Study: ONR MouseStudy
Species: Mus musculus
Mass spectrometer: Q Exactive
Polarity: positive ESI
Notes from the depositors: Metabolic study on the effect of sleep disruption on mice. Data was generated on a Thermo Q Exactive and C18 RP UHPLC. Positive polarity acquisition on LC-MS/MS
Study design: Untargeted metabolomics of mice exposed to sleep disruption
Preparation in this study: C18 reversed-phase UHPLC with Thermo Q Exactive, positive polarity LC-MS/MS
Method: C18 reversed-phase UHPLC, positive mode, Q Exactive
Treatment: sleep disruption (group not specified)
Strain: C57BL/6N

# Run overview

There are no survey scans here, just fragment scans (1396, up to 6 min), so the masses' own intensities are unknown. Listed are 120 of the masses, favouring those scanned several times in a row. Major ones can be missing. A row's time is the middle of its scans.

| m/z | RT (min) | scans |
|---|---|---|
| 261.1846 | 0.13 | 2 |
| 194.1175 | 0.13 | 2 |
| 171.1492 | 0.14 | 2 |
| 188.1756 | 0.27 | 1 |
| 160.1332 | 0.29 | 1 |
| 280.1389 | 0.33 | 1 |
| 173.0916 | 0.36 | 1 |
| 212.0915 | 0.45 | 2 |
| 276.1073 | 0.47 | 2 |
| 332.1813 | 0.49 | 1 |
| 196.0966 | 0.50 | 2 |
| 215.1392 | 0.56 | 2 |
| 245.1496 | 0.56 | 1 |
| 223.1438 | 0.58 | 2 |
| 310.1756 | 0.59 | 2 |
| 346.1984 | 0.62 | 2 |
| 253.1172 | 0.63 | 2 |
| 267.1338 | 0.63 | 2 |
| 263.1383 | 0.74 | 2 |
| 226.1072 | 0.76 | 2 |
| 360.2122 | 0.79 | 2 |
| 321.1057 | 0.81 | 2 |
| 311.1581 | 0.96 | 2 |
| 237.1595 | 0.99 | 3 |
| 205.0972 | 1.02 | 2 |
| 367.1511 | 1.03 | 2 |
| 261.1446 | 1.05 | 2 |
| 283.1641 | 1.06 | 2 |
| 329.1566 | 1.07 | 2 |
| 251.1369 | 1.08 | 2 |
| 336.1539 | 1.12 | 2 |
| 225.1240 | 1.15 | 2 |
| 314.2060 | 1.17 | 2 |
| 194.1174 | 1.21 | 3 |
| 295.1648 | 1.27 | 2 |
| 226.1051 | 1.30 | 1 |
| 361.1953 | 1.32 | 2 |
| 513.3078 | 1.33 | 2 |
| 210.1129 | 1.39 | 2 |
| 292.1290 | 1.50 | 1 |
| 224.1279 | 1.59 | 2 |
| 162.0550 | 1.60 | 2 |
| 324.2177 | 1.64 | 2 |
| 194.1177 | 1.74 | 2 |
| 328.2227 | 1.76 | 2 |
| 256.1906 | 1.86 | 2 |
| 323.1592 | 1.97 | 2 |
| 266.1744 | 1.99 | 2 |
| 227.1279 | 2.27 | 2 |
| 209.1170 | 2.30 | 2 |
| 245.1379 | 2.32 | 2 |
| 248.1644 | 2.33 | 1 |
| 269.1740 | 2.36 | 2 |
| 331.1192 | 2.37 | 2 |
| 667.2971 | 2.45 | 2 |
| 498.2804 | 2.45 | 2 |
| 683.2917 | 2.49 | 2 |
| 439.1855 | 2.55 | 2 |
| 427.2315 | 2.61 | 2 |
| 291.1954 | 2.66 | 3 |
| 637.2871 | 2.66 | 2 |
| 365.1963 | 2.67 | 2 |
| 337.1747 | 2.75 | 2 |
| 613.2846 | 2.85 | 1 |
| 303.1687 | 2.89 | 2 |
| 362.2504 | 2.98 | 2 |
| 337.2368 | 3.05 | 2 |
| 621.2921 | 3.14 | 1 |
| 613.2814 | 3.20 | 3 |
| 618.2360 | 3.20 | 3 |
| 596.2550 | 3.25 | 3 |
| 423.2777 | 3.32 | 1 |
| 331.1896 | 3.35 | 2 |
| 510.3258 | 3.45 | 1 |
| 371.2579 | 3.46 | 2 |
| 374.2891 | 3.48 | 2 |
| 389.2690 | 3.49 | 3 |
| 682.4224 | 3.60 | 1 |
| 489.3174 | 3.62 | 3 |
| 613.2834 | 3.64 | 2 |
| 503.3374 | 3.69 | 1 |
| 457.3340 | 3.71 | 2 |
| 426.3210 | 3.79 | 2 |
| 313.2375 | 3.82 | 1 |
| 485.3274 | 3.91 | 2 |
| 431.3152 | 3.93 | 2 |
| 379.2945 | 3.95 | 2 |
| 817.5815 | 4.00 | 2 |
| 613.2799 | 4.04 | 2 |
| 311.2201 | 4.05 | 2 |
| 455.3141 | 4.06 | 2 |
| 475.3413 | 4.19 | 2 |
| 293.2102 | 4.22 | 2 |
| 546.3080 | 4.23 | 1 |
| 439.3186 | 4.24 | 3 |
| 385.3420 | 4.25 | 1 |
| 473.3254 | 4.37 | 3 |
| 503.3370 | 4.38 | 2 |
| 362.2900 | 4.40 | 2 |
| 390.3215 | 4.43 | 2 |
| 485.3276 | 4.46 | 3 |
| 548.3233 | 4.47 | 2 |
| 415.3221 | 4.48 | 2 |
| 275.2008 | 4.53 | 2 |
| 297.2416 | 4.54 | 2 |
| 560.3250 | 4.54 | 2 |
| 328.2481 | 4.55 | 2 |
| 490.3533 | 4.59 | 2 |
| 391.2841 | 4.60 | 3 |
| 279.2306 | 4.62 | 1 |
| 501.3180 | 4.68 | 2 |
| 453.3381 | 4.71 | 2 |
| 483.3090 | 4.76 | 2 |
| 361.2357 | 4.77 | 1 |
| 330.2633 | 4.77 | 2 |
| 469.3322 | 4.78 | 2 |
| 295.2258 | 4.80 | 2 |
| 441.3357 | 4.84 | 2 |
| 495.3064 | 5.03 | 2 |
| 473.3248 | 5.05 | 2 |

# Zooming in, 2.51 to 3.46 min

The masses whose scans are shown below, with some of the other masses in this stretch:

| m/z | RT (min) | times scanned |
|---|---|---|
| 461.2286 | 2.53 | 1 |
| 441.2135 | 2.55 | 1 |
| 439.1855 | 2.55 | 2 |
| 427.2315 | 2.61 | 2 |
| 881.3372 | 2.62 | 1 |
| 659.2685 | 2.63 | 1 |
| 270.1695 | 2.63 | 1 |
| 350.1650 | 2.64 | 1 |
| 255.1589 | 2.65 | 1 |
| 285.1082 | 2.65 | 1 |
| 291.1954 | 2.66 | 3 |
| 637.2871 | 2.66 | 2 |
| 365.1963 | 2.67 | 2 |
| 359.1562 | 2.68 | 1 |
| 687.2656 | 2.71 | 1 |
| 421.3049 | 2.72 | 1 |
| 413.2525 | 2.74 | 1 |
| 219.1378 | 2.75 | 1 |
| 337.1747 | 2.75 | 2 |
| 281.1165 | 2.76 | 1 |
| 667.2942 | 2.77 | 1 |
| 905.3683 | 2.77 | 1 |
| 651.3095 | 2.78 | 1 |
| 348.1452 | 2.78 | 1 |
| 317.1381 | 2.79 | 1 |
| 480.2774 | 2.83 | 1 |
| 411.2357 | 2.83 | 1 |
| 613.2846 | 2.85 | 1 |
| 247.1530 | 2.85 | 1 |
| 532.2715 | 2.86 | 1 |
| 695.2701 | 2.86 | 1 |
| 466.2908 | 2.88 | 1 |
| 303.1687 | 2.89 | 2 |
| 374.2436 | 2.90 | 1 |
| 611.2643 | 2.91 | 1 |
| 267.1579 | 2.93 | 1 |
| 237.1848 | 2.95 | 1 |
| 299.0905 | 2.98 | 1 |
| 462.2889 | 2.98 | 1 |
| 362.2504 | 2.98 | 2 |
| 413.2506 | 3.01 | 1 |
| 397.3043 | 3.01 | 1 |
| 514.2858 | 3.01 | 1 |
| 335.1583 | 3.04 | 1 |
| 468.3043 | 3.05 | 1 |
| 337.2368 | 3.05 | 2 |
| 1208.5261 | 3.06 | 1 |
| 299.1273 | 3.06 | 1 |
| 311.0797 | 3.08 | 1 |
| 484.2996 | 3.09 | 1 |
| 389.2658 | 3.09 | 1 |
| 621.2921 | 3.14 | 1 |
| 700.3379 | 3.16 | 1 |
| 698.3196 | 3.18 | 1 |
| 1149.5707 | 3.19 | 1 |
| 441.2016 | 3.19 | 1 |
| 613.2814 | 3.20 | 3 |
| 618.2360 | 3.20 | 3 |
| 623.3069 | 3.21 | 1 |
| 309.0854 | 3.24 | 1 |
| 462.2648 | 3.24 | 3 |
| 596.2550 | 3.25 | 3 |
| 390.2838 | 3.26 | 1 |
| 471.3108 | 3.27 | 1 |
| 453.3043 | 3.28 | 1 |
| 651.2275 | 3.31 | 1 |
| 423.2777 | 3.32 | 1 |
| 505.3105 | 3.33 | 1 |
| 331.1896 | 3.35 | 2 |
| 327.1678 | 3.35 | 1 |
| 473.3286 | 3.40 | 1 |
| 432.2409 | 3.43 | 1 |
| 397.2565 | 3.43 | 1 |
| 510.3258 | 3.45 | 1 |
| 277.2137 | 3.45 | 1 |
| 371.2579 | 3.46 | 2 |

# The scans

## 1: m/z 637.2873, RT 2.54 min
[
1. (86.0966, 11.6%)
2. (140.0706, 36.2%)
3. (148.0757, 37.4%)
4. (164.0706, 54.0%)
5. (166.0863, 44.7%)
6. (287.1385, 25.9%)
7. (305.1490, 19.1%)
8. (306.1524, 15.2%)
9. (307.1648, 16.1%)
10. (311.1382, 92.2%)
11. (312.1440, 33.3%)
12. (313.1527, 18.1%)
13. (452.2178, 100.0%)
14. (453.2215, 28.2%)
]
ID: Best ion formula, uncertain: C33H41N4O9+.
Peak assignments:
  m/z 452.2178 C25H30N3O5+ loss of C8H11NO4
  m/z 311.1382 C18H19N2O3+
  m/z 307.1648 C16H23N2O4+
  m/z 305.1490 C16H21N2O4+
  m/z 287.1385 C16H19N2O3+
  m/z 166.0863 C9H12NO2+
  m/z 164.0706 C9H10NO2+
  m/z 148.0757 C9H10NO+
  m/z 140.0706 C7H10NO2+
  m/z 86.0966 C5H12N+

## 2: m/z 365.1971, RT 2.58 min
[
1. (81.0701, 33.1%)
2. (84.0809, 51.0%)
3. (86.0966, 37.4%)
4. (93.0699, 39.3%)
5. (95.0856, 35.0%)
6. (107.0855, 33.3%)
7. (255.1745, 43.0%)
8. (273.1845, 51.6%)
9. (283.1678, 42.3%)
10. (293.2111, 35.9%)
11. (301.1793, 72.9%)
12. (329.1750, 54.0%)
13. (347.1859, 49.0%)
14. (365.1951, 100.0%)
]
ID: Mass differences fit H2O to 347.1859, 2 H2O to 329.1750. Tentative formulas, best first: C21H25N4O2+ 0.63. Top candidate: [M+H]+ of C21H24N4O2. Assuming C21H25N4O2+: peaks explained: 347.1859 C21H23N4O+, 329.1750 C21H21N4+, 255.1745 C18H23O+, 107.0855 C8H11+, 95.0856 C7H11+, 93.0699 C7H9+, 86.0966 C5H12N+, 84.0809 C5H10N+, 81.0701 C6H9+.

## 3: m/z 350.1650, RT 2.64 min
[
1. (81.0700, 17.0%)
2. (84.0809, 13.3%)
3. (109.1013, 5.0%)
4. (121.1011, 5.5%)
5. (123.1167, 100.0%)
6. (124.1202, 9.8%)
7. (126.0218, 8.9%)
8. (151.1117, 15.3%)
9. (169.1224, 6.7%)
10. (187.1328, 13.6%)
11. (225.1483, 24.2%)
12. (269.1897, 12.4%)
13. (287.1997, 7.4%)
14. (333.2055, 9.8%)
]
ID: Fragments with one fitting formula: 123.1167 C9H15+, 84.0809 C5H10N+, 81.0700 C6H9+.

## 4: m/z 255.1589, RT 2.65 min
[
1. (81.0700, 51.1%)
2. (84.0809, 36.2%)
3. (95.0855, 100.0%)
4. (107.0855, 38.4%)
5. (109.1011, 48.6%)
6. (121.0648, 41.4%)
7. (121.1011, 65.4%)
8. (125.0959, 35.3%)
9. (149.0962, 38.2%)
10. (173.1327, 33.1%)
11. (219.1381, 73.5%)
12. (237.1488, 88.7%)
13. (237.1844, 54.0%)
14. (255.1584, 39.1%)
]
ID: Mass differences fit H2O to 237.1488, 2 H2O to 219.1381, C6H10O4 to 109.1011. Fragments with one fitting formula: 109.1011 C8H13+, 107.0855 C8H11+, 95.0855 C7H11+, 84.0809 C5H10N+, 81.0700 C6H9+.

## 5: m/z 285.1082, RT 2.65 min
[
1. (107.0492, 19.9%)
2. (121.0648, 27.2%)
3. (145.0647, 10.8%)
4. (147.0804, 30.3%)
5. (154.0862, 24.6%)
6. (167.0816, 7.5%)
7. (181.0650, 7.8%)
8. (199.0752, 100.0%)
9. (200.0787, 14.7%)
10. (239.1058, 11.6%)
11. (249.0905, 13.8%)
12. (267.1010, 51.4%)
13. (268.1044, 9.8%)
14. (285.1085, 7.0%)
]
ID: Best ion formula, uncertain: C15H18NaO4+. This ion alone may not settle the call.
Peak assignments:
  m/z 285.1085 C15H18NaO4+ (precursor)
  m/z 267.1010 C15H16NaO3+ loss of H2O
  m/z 239.1058 C14H16NaO2+ loss of CH2O2
  m/z 199.0752 C13H11O2+
  m/z 181.0650 C13H9O+
  m/z 147.0804 C10H11O+ loss of C5H7NaO3
  m/z 145.0647 C10H9O+ loss of C5H9NaO3
  m/z 121.0648 C8H9O+ loss of C7H9NaO3
  m/z 107.0492 C7H7O+ loss of C8H11NaO3

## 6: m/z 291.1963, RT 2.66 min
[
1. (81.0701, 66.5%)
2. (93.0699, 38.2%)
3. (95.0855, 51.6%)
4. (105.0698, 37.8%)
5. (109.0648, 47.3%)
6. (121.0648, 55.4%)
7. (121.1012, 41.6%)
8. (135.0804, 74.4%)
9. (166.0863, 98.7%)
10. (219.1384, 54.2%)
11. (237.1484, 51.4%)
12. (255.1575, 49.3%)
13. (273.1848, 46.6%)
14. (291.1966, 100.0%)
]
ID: Mass differences fit H2O to 273.1848. Fragments with one fitting formula: 105.0698 C8H9+, 95.0855 C7H11+, 93.0699 C7H9+, 81.0701 C6H9+.

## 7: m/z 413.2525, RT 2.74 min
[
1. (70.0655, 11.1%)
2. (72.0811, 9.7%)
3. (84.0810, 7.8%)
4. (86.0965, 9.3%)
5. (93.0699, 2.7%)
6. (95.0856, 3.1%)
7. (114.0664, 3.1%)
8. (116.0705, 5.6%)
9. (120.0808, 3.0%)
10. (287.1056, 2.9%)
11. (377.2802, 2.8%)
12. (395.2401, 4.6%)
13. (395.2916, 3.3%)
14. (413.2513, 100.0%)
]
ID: Best ion formula, uncertain: C23H33N4O3+. This scan alone may not settle the call.
Peak assignments:
  m/z 413.2513 C23H33N4O3+ (precursor)
  m/z 120.0808 C8H10N+
  m/z 116.0705 C5H10NO2+
  m/z 114.0664 C4H8N3O+
  m/z 95.0856 C7H11+
  m/z 93.0699 C7H9+
  m/z 86.0965 C5H12N+
  m/z 84.0810 C5H10N+
  m/z 72.0811 C4H10N+
  m/z 70.0655 C4H8N+

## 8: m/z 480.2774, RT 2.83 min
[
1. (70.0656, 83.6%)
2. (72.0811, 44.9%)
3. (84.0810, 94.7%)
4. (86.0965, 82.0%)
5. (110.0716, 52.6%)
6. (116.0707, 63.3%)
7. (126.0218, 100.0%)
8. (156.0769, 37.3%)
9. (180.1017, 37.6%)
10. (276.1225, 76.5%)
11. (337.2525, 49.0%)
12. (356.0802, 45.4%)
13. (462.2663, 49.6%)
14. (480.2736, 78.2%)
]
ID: Best ion formula, uncertain: C26H42NO5S+. Likely class: Steroids and steroid derivatives.
Peak assignments:
  m/z 480.2736 C26H42NO5S+ (precursor)
  m/z 462.2663 C26H40NO4S+ loss of H2O
  m/z 337.2525 C24H33O+
  m/z 276.1225 C15H18NO4+
  m/z 180.1017 C10H14NO2+
  m/z 126.0218 C2H8NO3S+
  m/z 116.0707 C5H10NO2+
  m/z 86.0965 C5H12N+
  m/z 84.0810 C5H10N+
  m/z 72.0811 C4H10N+
  m/z 70.0656 C4H8N+

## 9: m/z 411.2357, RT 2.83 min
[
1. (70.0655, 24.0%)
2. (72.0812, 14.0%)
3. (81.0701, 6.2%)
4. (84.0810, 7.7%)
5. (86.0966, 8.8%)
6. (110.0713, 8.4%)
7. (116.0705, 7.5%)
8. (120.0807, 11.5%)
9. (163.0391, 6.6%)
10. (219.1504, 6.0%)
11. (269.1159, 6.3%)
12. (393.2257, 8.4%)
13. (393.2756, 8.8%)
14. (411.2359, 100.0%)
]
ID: Mass differences fit H2O to 393.2257. Fragments with one fitting formula: 120.0807 C8H10N+, 116.0705 C5H10NO2+, 86.0966 C5H12N+, 84.0810 C5H10N+, 81.0701 C6H9+, 72.0812 C4H10N+, 70.0655 C4H8N+.

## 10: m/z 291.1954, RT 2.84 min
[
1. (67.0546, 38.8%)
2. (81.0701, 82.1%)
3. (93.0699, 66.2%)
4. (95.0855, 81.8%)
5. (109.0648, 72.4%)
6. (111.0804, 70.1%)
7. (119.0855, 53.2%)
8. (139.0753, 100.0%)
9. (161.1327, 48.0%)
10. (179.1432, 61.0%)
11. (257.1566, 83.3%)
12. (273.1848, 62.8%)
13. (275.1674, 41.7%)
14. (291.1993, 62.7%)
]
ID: Mass differences fit H2O to 273.1848. Fragments with one fitting formula: 161.1327 C12H17+, 119.0855 C9H11+, 95.0855 C7H11+, 93.0699 C7H9+, 81.0701 C6H9+, 67.0546 C5H7+.

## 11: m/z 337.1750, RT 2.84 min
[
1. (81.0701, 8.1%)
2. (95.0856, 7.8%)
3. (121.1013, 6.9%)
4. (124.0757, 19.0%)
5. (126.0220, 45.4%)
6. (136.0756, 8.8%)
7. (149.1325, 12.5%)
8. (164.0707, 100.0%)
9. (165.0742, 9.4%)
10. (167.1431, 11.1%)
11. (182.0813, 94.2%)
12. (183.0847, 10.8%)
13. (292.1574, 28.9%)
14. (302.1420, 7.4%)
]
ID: Best ion formula, uncertain: C17H25N2O5+. This scan alone may not settle the call.
Peak assignments:
  m/z 182.0813 C9H12NO3+ loss of C8H13NO2
  m/z 167.1431 C11H19O+ loss of C6H6N2O4
  m/z 164.0707 C9H10NO2+ loss of C8H15NO3
  m/z 149.1325 C11H17+ loss of C6H8N2O5
  m/z 136.0756 C8H10NO+
  m/z 124.0757 C7H10NO+
  m/z 95.0856 C7H11+
  m/z 81.0701 C6H9+

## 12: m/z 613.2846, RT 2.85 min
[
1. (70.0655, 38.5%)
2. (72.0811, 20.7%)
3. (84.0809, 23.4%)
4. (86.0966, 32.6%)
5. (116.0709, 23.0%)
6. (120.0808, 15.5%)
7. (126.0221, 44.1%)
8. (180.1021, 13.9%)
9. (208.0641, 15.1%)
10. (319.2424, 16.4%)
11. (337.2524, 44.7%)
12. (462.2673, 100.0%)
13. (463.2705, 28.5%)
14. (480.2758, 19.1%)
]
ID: [M+NH4]+ of C26H45NO10S2; a weak lead is 3-Sulfocholyltaurine, CC(CCC(=O)NCCS(=O)(=O)O)C1CCC2C3C(O)CC4CC(OS(=O)(=O)O)CCC4(C)C3CC(O)C12C or something close to it. Likely class: Steroids and steroid derivatives.
Chance of each structure for C26H45NO10S2 [M+NH4]+:
  3-Sulfocholyltaurine, CC(CCC(=O)NCCS(=O)(=O)O)C1CCC2C3C(O)CC4CC(OS(=O)(=O)O)CCC4(C)C3CC(O)C12C: 0.39
  CC(CCC(=O)NCCS(=O)(=O)O)C1CCC2C3C(OS(=O)(=O)O)CC4CC(O)CCC4(C)C3CC(O)C12C: 0.04
  other: 0.57
Peak assignments:
  m/z 208.0641 C7H14NO4S+
  m/z 180.1021 C10H14NO2+
  m/z 126.0221 C2H8NO3S+
  m/z 120.0808 C8H10N+
  m/z 116.0709 C5H10NO2+
  m/z 86.0966 C5H12N+
  m/z 84.0809 C5H10N+
  m/z 72.0811 C4H10N+
  m/z 70.0655 C4H8N+

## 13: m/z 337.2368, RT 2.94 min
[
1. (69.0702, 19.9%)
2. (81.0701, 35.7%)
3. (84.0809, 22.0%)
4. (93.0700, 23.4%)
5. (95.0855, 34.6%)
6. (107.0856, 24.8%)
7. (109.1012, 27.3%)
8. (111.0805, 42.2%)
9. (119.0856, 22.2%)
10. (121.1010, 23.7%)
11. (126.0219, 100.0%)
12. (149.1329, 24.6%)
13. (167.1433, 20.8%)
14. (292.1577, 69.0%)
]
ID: Fragments with one fitting formula: 149.1329 C11H17+, 119.0856 C9H11+, 109.1012 C8H13+, 107.0856 C8H11+, 95.0855 C7H11+, 93.0700 C7H9+, 84.0809 C5H10N+, 81.0701 C6H9+, 69.0702 C5H9+.

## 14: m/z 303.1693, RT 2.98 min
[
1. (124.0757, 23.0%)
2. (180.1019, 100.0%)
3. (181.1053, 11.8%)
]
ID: Best ion formula, uncertain: C17H23N2O3+.
Peak assignments:
  m/z 180.1019 C10H14NO2+ loss of C7H9NO
  m/z 124.0757 C7H10NO+ loss of C10H13NO2

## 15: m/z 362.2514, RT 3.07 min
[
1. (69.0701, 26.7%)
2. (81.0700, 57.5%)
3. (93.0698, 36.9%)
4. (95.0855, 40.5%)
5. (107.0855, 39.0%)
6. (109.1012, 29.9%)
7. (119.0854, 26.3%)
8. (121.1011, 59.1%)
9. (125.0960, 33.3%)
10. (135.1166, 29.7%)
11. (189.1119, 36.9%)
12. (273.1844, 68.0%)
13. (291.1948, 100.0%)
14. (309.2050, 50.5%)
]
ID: Likely formula C18H32O6 ([M+NH4]+, ion C18H36NO6+). This scan alone may not settle the call.
Chance of each structure for C18H32O6 [M+NH4]+:
  delta14-10-PhytoF, CCC(O)C=CC1OC(C(O)CCCCCCCC(=O)O)CC1O: 0.10
  delta14-9-PhytoF, CCC(O)C=CC(O)C1CC(O)C(CCCCCCCC(=O)O)O1: 0.05
  FA 18:2+4O, CCC(O)C1CC(O)C(C=CC(O)CCCCCCCC(=O)O)O1: 0.05
  delta10-13-PhytoF, CCC1OC(C(O)C=CC(O)CCCCCCCC(=O)O)CC1O: 0.04
  other: 0.76
Peak assignments:
  m/z 309.2050 C18H29O4+ loss of 2 H2O + NH3
  m/z 291.1948 C18H27O3+
  m/z 273.1844 C18H25O2+
  m/z 189.1119 C9H17O4+ loss of C9H19NO2
  m/z 135.1166 C10H15+
  m/z 125.0960 C8H13O+
  m/z 119.0854 C9H11+
  m/z 109.1012 C8H13+
  m/z 107.0855 C8H11+
  m/z 95.0855 C7H11+
  m/z 93.0698 C7H9+
  m/z 81.0700 C6H9+
  m/z 69.0701 C5H9+

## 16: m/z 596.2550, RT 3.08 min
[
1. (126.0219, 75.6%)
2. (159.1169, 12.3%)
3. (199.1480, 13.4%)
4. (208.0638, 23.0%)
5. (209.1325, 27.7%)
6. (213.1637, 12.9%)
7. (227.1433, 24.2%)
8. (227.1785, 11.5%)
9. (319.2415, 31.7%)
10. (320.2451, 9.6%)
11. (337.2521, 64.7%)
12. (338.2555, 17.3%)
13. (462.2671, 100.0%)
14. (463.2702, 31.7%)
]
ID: [M+H]+ of C26H45NO10S2; a weak lead is 3-Sulfocholyltaurine, CC(CCC(=O)NCCS(=O)(=O)O)C1CCC2C3C(O)CC4CC(OS(=O)(=O)O)CCC4(C)C3CC(O)C12C or something close to it. Likely class: Steroids and steroid derivatives.
Chance of each structure for C26H45NO10S2 [M+H]+:
  3-Sulfocholyltaurine, CC(CCC(=O)NCCS(=O)(=O)O)C1CCC2C3C(O)CC4CC(OS(=O)(=O)O)CCC4(C)C3CC(O)C12C: 0.40
  CC(CCC(=O)NCCS(=O)(=O)O)C1CCC2C3C(OS(=O)(=O)O)CC4CC(O)CCC4(C)C3CC(O)C12C: 0.13
  CC(CCC(=O)NCCS(=O)(=O)O)C1CCC2C3C(OS(=O)(=O)O)C(O)C4CC(O)CCC4(C)C3CCC12C: 0.06
  other: 0.41
Peak assignments:
  m/z 337.2521 C24H33O+
  m/z 319.2415 C24H31+
  m/z 227.1785 C17H23+
  m/z 227.1433 C16H19O+
  m/z 213.1637 C16H21+
  m/z 209.1325 C16H17+
  m/z 208.0638 C7H14NO4S+
  m/z 199.1480 C15H19+
  m/z 159.1169 C12H15+
  m/z 126.0219 C2H8NO3S+

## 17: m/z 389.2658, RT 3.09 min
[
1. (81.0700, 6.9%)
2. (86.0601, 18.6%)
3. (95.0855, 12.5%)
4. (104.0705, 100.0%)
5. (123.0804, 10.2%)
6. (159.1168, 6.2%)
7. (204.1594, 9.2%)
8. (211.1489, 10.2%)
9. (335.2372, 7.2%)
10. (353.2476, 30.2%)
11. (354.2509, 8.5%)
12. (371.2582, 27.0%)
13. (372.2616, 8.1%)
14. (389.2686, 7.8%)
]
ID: Composition C24H37O4+; not identified further. Some main peaks are unassigned, so the spectrum may be mixed.

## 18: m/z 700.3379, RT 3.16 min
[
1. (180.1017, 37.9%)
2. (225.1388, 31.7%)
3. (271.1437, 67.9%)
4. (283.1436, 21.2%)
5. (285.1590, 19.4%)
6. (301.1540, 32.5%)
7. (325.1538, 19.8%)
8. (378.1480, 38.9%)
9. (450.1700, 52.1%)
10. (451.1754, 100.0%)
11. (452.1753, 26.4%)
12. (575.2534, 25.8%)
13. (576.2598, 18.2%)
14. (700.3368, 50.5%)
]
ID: Unknown.

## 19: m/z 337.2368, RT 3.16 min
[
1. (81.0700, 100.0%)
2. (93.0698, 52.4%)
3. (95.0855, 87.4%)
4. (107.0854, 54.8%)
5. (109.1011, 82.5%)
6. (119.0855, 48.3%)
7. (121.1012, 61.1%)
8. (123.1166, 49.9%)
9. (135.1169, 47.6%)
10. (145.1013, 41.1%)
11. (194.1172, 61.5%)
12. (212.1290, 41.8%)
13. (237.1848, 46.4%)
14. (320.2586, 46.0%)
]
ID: Fragments with one fitting formula: 145.1013 C11H13+, 135.1169 C10H15+, 123.1166 C9H15+, 119.0855 C9H11+, 109.1011 C8H13+, 107.0854 C8H11+, 95.0855 C7H11+, 93.0698 C7H9+, 81.0700 C6H9+.

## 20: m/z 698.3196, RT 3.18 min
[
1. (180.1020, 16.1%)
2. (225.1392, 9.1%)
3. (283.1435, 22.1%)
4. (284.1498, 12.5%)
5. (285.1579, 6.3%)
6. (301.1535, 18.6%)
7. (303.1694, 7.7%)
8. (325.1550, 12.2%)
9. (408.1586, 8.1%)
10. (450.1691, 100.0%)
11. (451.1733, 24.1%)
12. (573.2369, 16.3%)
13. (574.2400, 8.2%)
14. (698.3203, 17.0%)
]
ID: Likely formula C35H47N5O8S ([M+H]+, ion C35H48N5O8S+). Likely class: Tetrapyrroles and derivatives.
Peak assignments:
  m/z 698.3203 C35H48N5O8S+ (precursor)
  m/z 573.2369 C28H37N4O7S+ loss of C7H11NO
  m/z 408.1586 C19H26N3O5S+
  m/z 303.1694 C17H23N2O3+
  m/z 180.1020 C10H14NO2+

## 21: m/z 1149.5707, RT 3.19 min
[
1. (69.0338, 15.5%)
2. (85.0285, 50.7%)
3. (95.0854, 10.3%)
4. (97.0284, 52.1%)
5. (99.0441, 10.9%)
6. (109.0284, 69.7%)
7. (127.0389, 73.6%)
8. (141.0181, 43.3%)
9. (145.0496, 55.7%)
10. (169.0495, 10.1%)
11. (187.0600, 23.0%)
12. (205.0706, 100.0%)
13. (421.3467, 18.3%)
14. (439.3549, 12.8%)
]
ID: [M+H]+ of C55H88O25; a weak lead is CC(=O)OC1CC(C)(C)CC2C3=CCC4C5(C)CCC(OC6OC(C(=O)O)C(O)C(OC7OCC(O)C(O)C7OC7OC(CO)C(O)C(O)C7O)C6OC6OC(CO)C(O)C(O)C6O)C(C)(C)C5CCC4(C)C3(C)CC(O)C12CO or something close to it.
Peak assignments:
  m/z 439.3549 C30H47O2+
  m/z 421.3467 C30H45O+
  m/z 205.0706 C8H13O6+
  m/z 187.0600 C8H11O5+
  m/z 169.0495 C8H9O4+
  m/z 145.0496 C6H9O4+
  m/z 141.0181 C6H5O4+
  m/z 127.0389 C6H7O3+
  m/z 109.0284 C6H5O2+
  m/z 99.0441 C5H7O2+
  m/z 97.0284 C5H5O2+
  m/z 95.0854 C7H11+
  m/z 85.0285 C4H5O2+
  m/z 69.0338 C4H5O+

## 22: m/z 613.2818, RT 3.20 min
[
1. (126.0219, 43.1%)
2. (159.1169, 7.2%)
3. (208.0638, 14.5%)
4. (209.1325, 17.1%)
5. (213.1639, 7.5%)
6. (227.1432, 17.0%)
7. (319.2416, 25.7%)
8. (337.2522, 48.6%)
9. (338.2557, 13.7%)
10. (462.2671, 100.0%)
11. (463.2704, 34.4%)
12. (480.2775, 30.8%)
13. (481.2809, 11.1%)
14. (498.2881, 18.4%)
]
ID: Elutes with scan 16, and together they fit one molecule, C26H45NO10S2, as [M+H]+ there and [M+NH4]+ here. [M+NH4]+ of C26H45NO10S2; a weak lead is 3-Sulfocholyltaurine, CC(CCC(=O)NCCS(=O)(=O)O)C1CCC2C3C(O)CC4CC(OS(=O)(=O)O)CCC4(C)C3CC(O)C12C or something close to it. Likely class: Steroids and steroid derivatives.
Chance of each structure for C26H45NO10S2 [M+NH4]+:
  3-Sulfocholyltaurine, CC(CCC(=O)NCCS(=O)(=O)O)C1CCC2C3C(O)CC4CC(OS(=O)(=O)O)CCC4(C)C3CC(O)C12C: 0.28
  CC(CCC(=O)NCCS(=O)(=O)O)C1CCC2C3C(OS(=O)(=O)O)CC4CC(O)CCC4(C)C3CC(O)C12C: 0.14
  CC(CCC(=O)NCCS(=O)(=O)O)C1CCC2C3C(O)CC4CC(O)CCC4(C)C3CC(OS(=O)(=O)O)C12C (in silico): 0.03
  other: 0.55
Peak assignments:
  m/z 498.2881 C23H48NO6S2+ loss of C3HNO4
  m/z 227.1432 C16H19O+
  m/z 213.1639 C16H21+
  m/z 208.0638 C7H14NO4S+
  m/z 159.1169 C12H15+
  m/z 126.0219 C2H8NO3S+

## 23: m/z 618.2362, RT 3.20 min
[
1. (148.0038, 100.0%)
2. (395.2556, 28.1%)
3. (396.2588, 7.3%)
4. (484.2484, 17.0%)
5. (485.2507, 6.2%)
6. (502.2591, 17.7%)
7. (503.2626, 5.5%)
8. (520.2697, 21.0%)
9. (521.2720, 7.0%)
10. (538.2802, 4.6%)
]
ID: Elutes with scan 16, and the two masses fit one molecule, C26H45NO10S2, as [M+H]+ there and [M+Na]+ here. [M+Na]+ of C26H45NO10S2; a weak lead is 3-Sulfocholyltaurine, CC(CCC(=O)NCCS(=O)(=O)O)C1CCC2C3C(O)CC4CC(OS(=O)(=O)O)CCC4(C)C3CC(O)C12C or something close to it. Likely class: Steroids and steroid derivatives.
Chance of each structure for C26H45NO10S2 [M+Na]+:
  3-Sulfocholyltaurine, CC(CCC(=O)NCCS(=O)(=O)O)C1CCC2C3C(O)CC4CC(OS(=O)(=O)O)CCC4(C)C3CC(O)C12C: 0.14
  CC(CCC(=O)NCCS(=O)(=O)O)C1CCC2C3C(OS(=O)(=O)O)CC4CC(O)CCC4(C)C3CC(O)C12C: 0.09
  CC(CCC(=O)NCCS(=O)(=O)O)C1CCC2C3C(OS(=O)(=O)O)C(O)C4CC(O)CCC4(C)C3CCC12C: 0.07
  other: 0.70
Peak assignments:
  m/z 538.2802 C26H45NNaO7S+ loss of SO3
  m/z 520.2697 C26H43NNaO6S+ loss of H2O4S

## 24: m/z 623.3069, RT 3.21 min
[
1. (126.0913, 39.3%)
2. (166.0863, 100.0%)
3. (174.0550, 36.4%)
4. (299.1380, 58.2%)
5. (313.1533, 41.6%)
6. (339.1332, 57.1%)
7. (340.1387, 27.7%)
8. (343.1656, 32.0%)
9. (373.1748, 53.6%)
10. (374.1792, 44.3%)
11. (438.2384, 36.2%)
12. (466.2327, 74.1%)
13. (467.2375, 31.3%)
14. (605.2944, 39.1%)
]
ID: Likely formula C33H42N4O8 ([M+H]+, ion C33H43N4O8+). Likely class: Tetrapyrroles and derivatives. This scan alone may not settle the call.
Peak assignments:
  m/z 605.2944 C33H41N4O7+ loss of H2O
  m/z 466.2327 C26H32N3O5+ loss of C7H11NO3
  m/z 438.2384 C25H32N3O4+ loss of C8H11NO4
  m/z 374.1792 C17H28NO8+
  m/z 373.1748 C20H25N2O5+
  m/z 343.1656 C19H23N2O4+
  m/z 339.1332 C19H19N2O4+
  m/z 313.1533 C18H21N2O3+
  m/z 299.1380 C17H19N2O3+
  m/z 174.0550 C10H8NO2+
  m/z 166.0863 C9H12NO2+
  m/z 126.0913 C7H12NO+

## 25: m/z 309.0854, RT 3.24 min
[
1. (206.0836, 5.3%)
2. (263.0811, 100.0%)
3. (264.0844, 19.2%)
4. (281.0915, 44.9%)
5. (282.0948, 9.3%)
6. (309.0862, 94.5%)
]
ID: Likely Flazin, O=C(O)c1cc2c([nH]c3ccccc32)c(-c2ccc(CO)o2)n1 (C17H12N2O4, [M+H]+).
Chance of each structure for C17H12N2O4 [M+H]+:
  Flazin, O=C(O)c1cc2c([nH]c3ccccc32)c(-c2ccc(CO)o2)n1: 0.75
  other: 0.25
Peak assignments:
  m/z 309.0862 C17H13N2O4+ (precursor)
  m/z 281.0915 C16H13N2O3+ loss of CO
  m/z 263.0811 C16H11N2O2+ loss of CH2O2

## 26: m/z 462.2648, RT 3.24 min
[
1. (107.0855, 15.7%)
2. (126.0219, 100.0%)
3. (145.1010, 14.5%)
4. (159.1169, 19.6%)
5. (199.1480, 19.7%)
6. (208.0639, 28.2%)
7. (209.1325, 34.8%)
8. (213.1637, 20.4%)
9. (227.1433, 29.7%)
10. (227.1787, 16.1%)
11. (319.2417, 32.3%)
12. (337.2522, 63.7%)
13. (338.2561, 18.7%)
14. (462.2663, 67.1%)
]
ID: Best ion formula, uncertain: C26H40NO4S+. Possibly formed in the source.
Peak assignments:
  m/z 462.2663 C26H40NO4S+ (precursor)
  m/z 337.2522 C24H33O+ loss of C2H7NO3S
  m/z 319.2417 C24H31+
  m/z 227.1787 C17H23+
  m/z 227.1433 C16H19O+
  m/z 213.1637 C16H21+
  m/z 209.1325 C16H17+
  m/z 208.0639 C7H14NO4S+
  m/z 199.1480 C15H19+
  m/z 159.1169 C12H15+
  m/z 145.1010 C11H13+
  m/z 126.0219 C2H8NO3S+
  m/z 107.0855 C8H11+

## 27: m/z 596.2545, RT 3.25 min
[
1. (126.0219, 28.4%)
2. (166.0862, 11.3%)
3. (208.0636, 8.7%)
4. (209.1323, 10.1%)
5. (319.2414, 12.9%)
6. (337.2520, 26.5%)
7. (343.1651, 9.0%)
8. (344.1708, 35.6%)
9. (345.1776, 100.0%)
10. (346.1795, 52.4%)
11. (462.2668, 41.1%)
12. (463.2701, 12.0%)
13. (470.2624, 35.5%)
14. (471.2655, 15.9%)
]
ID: Best ion formula, uncertain: C26H46NO10S2+.
Chance of each structure for C26H45NO10S2 [M+H]+:
  3-Sulfocholyltaurine, CC(CCC(=O)NCCS(=O)(=O)O)C1CCC2C3C(O)CC4CC(OS(=O)(=O)O)CCC4(C)C3CC(O)C12C: 0.35
  other: 0.65
Peak assignments:
  m/z 462.2668 C22H40NO9+ loss of C4H6OS2
  m/z 337.2520 C24H33O+
  m/z 319.2414 C24H31+
  m/z 209.1323 C16H17+
  m/z 208.0636 C7H14NO4S+
  m/z 166.0862 C9H12NO2+
  m/z 126.0219 C2H8NO3S+

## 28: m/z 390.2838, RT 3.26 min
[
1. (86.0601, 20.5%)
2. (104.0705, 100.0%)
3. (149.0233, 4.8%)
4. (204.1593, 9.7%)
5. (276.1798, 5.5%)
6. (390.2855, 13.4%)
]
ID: Best ion formula, uncertain: C20H40NO6+. This spectrum alone may not be enough to confirm it.
Peak assignments:
  m/z 390.2855 C20H40NO6+ (precursor)
  m/z 276.1798 C13H26NO5+ loss of C7H14O
  m/z 204.1593 C10H22NO3+ loss of C10H18O3
  m/z 149.0233 C8H5O3+

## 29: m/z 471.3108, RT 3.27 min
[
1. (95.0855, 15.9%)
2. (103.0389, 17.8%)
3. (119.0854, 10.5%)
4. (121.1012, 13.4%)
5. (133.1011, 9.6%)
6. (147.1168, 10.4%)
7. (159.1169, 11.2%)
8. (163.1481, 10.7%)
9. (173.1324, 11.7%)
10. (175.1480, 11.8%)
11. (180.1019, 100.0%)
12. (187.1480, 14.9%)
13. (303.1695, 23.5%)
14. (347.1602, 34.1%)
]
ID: Fragments with one fitting formula: 173.1324 C13H17+, 163.1481 C12H19+, 159.1169 C12H15+, 147.1168 C11H15+, 119.0854 C9H11+, 103.0389 C4H7O3+, 95.0855 C7H11+.

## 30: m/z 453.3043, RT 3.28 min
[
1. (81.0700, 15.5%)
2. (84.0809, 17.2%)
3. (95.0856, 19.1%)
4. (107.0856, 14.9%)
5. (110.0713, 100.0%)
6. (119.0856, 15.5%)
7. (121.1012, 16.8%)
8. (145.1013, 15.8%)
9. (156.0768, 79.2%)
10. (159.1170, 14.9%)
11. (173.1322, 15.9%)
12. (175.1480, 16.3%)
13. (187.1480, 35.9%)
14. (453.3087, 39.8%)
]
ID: Fragments with one fitting formula: 173.1322 C13H17+, 159.1170 C12H15+, 145.1013 C11H13+, 119.0856 C9H11+, 107.0856 C8H11+, 95.0856 C7H11+, 84.0809 C5H10N+, 81.0700 C6H9+. Tentative formulas, best first: C23H41N4O5+ 0.08.

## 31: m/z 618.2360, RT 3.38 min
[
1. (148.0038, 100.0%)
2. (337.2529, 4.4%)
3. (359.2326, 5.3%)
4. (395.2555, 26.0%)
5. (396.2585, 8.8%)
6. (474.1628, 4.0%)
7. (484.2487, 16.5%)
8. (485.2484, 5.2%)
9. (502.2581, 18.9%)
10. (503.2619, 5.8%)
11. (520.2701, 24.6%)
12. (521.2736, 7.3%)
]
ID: This mass peaks at the same time as that of scan 16, and the two masses fit one molecule, C26H45NO10S2, as [M+H]+ there and [M+Na]+ here. [M+Na]+ of C26H45NO10S2; a weak lead is 3-Sulfocholyltaurine, CC(CCC(=O)NCCS(=O)(=O)O)C1CCC2C3C(O)CC4CC(OS(=O)(=O)O)CCC4(C)C3CC(O)C12C or something close to it. Likely class: Steroids and steroid derivatives.
Chance of each structure for C26H45NO10S2 [M+Na]+:
  3-Sulfocholyltaurine, CC(CCC(=O)NCCS(=O)(=O)O)C1CCC2C3C(O)CC4CC(OS(=O)(=O)O)CCC4(C)C3CC(O)C12C: 0.14
  CC(CCC(=O)NCCS(=O)(=O)O)C1CCC2C3C(OS(=O)(=O)O)CC4CC(O)CCC4(C)C3CC(O)C12C: 0.09
  CC(CCC(=O)NCCS(=O)(=O)O)C1CCC2C3C(OS(=O)(=O)O)C(O)C4CC(O)CCC4(C)C3CCC12C: 0.07
  other: 0.70
Peak assignments:
  m/z 520.2701 C26H43NNaO6S+ loss of H2O4S
  m/z 474.1628 C21H32NO7S2+

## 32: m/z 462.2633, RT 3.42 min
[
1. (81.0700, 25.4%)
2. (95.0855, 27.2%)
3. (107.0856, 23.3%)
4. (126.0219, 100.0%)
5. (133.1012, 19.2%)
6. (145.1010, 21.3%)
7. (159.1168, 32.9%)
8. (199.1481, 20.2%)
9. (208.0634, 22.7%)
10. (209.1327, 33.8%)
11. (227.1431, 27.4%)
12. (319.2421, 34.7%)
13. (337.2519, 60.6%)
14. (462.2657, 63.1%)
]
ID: Best ion formula, uncertain: C26H40NO4S+. Possibly formed in the source.
Peak assignments:
  m/z 462.2657 C26H40NO4S+ (precursor)
  m/z 337.2519 C24H33O+ loss of C2H7NO3S
  m/z 319.2421 C24H31+
  m/z 227.1431 C16H19O+
  m/z 209.1327 C16H17+
  m/z 208.0634 C7H14NO4S+
  m/z 199.1481 C15H19+
  m/z 159.1168 C12H15+
  m/z 145.1010 C11H13+
  m/z 126.0219 C2H8NO3S+
  m/z 107.0856 C8H11+
  m/z 95.0855 C7H11+
  m/z 81.0700 C6H9+

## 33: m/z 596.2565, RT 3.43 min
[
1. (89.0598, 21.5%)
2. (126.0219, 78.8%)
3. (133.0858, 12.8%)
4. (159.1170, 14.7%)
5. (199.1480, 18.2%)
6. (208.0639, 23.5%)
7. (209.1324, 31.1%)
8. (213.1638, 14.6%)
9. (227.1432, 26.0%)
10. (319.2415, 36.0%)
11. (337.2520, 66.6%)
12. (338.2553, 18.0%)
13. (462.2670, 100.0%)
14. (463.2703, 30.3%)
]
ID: [M+H]+ of C26H45NO10S2; a weak lead is 3-Sulfocholyltaurine, CC(CCC(=O)NCCS(=O)(=O)O)C1CCC2C3C(O)CC4CC(OS(=O)(=O)O)CCC4(C)C3CC(O)C12C or something close to it. Likely class: Steroids and steroid derivatives.
Chance of each structure for C26H45NO10S2 [M+H]+:
  3-Sulfocholyltaurine, CC(CCC(=O)NCCS(=O)(=O)O)C1CCC2C3C(O)CC4CC(OS(=O)(=O)O)CCC4(C)C3CC(O)C12C: 0.40
  CC(CCC(=O)NCCS(=O)(=O)O)C1CCC2C3C(OS(=O)(=O)O)CC4CC(O)CCC4(C)C3CC(O)C12C: 0.13
  CC(CCC(=O)NCCS(=O)(=O)O)C1CCC2C3C(OS(=O)(=O)O)C(O)C4CC(O)CCC4(C)C3CCC12C: 0.06
  other: 0.41
Peak assignments:
  m/z 337.2520 C24H33O+
  m/z 319.2415 C24H31+
  m/z 227.1432 C16H19O+
  m/z 213.1638 C16H21+
  m/z 209.1324 C16H17+
  m/z 208.0639 C7H14NO4S+
  m/z 199.1480 C15H19+
  m/z 159.1170 C12H15+
  m/z 126.0219 C2H8NO3S+
  m/z 89.0598 C4H9O2+

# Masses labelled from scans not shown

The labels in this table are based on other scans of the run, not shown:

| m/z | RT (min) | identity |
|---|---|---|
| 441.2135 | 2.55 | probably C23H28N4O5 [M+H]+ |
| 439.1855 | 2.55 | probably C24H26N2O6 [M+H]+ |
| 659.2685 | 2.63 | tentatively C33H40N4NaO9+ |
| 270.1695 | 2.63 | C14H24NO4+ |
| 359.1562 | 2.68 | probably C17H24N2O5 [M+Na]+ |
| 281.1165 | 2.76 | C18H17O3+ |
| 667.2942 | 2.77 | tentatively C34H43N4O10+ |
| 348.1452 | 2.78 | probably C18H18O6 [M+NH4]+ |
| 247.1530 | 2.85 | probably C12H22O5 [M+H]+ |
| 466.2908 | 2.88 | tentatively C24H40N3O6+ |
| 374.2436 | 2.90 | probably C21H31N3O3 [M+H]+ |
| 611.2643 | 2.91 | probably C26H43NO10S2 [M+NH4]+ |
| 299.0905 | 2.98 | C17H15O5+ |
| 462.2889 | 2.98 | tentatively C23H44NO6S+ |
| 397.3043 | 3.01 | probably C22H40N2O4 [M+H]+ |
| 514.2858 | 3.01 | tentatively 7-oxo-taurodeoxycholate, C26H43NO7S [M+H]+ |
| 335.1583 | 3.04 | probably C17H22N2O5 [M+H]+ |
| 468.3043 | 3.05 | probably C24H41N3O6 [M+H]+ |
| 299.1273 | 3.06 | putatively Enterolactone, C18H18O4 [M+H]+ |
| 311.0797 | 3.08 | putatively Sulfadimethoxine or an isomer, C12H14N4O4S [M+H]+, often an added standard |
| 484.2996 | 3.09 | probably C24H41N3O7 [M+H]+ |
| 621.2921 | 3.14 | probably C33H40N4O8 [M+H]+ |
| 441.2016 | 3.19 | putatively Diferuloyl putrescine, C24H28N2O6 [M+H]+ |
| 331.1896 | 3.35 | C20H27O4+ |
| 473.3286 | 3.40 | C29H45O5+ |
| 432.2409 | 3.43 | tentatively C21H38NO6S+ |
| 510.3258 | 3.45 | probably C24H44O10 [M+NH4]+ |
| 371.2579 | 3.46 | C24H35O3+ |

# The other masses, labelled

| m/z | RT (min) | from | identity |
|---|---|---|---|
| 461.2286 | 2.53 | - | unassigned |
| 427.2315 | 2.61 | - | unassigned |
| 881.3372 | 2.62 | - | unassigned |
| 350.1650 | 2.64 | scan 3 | unassigned |
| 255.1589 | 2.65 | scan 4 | unassigned |
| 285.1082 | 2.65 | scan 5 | tentatively C15H18NaO4+ |
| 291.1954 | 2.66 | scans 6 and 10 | unassigned |
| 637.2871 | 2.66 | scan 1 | tentatively C33H41N4O9+ |
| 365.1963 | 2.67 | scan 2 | unassigned |
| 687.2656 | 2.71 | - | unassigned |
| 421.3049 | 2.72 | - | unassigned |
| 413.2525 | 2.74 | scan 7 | tentatively C23H33N4O3+ |
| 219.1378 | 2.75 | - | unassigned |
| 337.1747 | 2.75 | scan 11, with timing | probably [M+H]+ of the molecule that gives 359.1562 (C17H24N2O5) |
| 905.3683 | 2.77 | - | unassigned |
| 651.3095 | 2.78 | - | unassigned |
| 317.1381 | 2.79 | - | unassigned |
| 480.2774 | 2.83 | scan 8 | tentatively C26H42NO5S+ |
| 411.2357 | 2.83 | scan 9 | unassigned |
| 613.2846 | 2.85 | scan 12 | tentatively 3-Sulfocholyltaurine or an isomer, C26H45NO10S2 [M+NH4]+ |
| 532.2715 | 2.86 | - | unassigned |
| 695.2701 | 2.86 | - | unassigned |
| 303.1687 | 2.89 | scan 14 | tentatively C17H23N2O3+ |
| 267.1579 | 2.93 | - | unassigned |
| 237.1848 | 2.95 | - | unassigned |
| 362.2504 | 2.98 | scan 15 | probably C18H32O6 [M+NH4]+ |
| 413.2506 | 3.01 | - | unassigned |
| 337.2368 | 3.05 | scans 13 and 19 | unassigned |
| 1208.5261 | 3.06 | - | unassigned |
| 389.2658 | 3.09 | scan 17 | probably C24H37O4+ (the spectrum may be mixed) |
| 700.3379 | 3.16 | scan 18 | unassigned |
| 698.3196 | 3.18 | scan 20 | probably C35H47N5O8S [M+H]+ |
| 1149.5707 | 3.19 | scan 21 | tentatively CC(=O)OC1CC(C)(C)CC2C3=CCC4C5(C)CCC(OC6OC(C(=O)O)C(O)C(OC7OCC(O)C(O)C7OC7OC(CO)C(O)C(O)C7O)C6OC6OC(CO)C(O)C(O)C6O)C(C)(C)C5CCC4(C)C3(C)CC(O)C12CO or an isomer, C55H88O25 [M+H]+ |
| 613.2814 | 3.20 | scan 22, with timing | probably [M+NH4]+ of the molecule that gives 596.2550 (tentatively 3-Sulfocholyltaurine or an isomer) |
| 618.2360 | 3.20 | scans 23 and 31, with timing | probably [M+Na]+ of the molecule that gives 596.2550 (tentatively 3-Sulfocholyltaurine or an isomer) |
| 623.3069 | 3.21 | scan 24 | probably C33H42N4O8 [M+H]+ |
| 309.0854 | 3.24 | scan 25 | likely Flazin, C17H12N2O4 [M+H]+ |
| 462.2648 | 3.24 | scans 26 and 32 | tentatively C26H40NO4S+ |
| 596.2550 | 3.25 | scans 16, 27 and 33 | tentatively 3-Sulfocholyltaurine or an isomer, C26H45NO10S2 [M+H]+ |
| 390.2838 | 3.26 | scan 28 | tentatively C20H40NO6+ |
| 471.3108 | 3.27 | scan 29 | unassigned |
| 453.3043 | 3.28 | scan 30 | unassigned |
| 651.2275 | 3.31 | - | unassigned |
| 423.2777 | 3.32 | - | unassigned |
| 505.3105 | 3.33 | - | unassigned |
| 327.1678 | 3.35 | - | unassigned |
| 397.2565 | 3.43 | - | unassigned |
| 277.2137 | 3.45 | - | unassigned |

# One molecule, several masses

- At 2.68 min, 2 masses probably come from one molecule, C17H24N2O5: 359.1562 [M+Na]+ and 337.1747 [M+H]+.
- At 3.25 min, 3 masses probably come from one molecule, tentatively 3-Sulfocholyltaurine or an isomer (C26H45NO10S2): 596.2550 [M+H]+, 618.2360 [M+Na]+ and 613.2814 [M+NH4]+.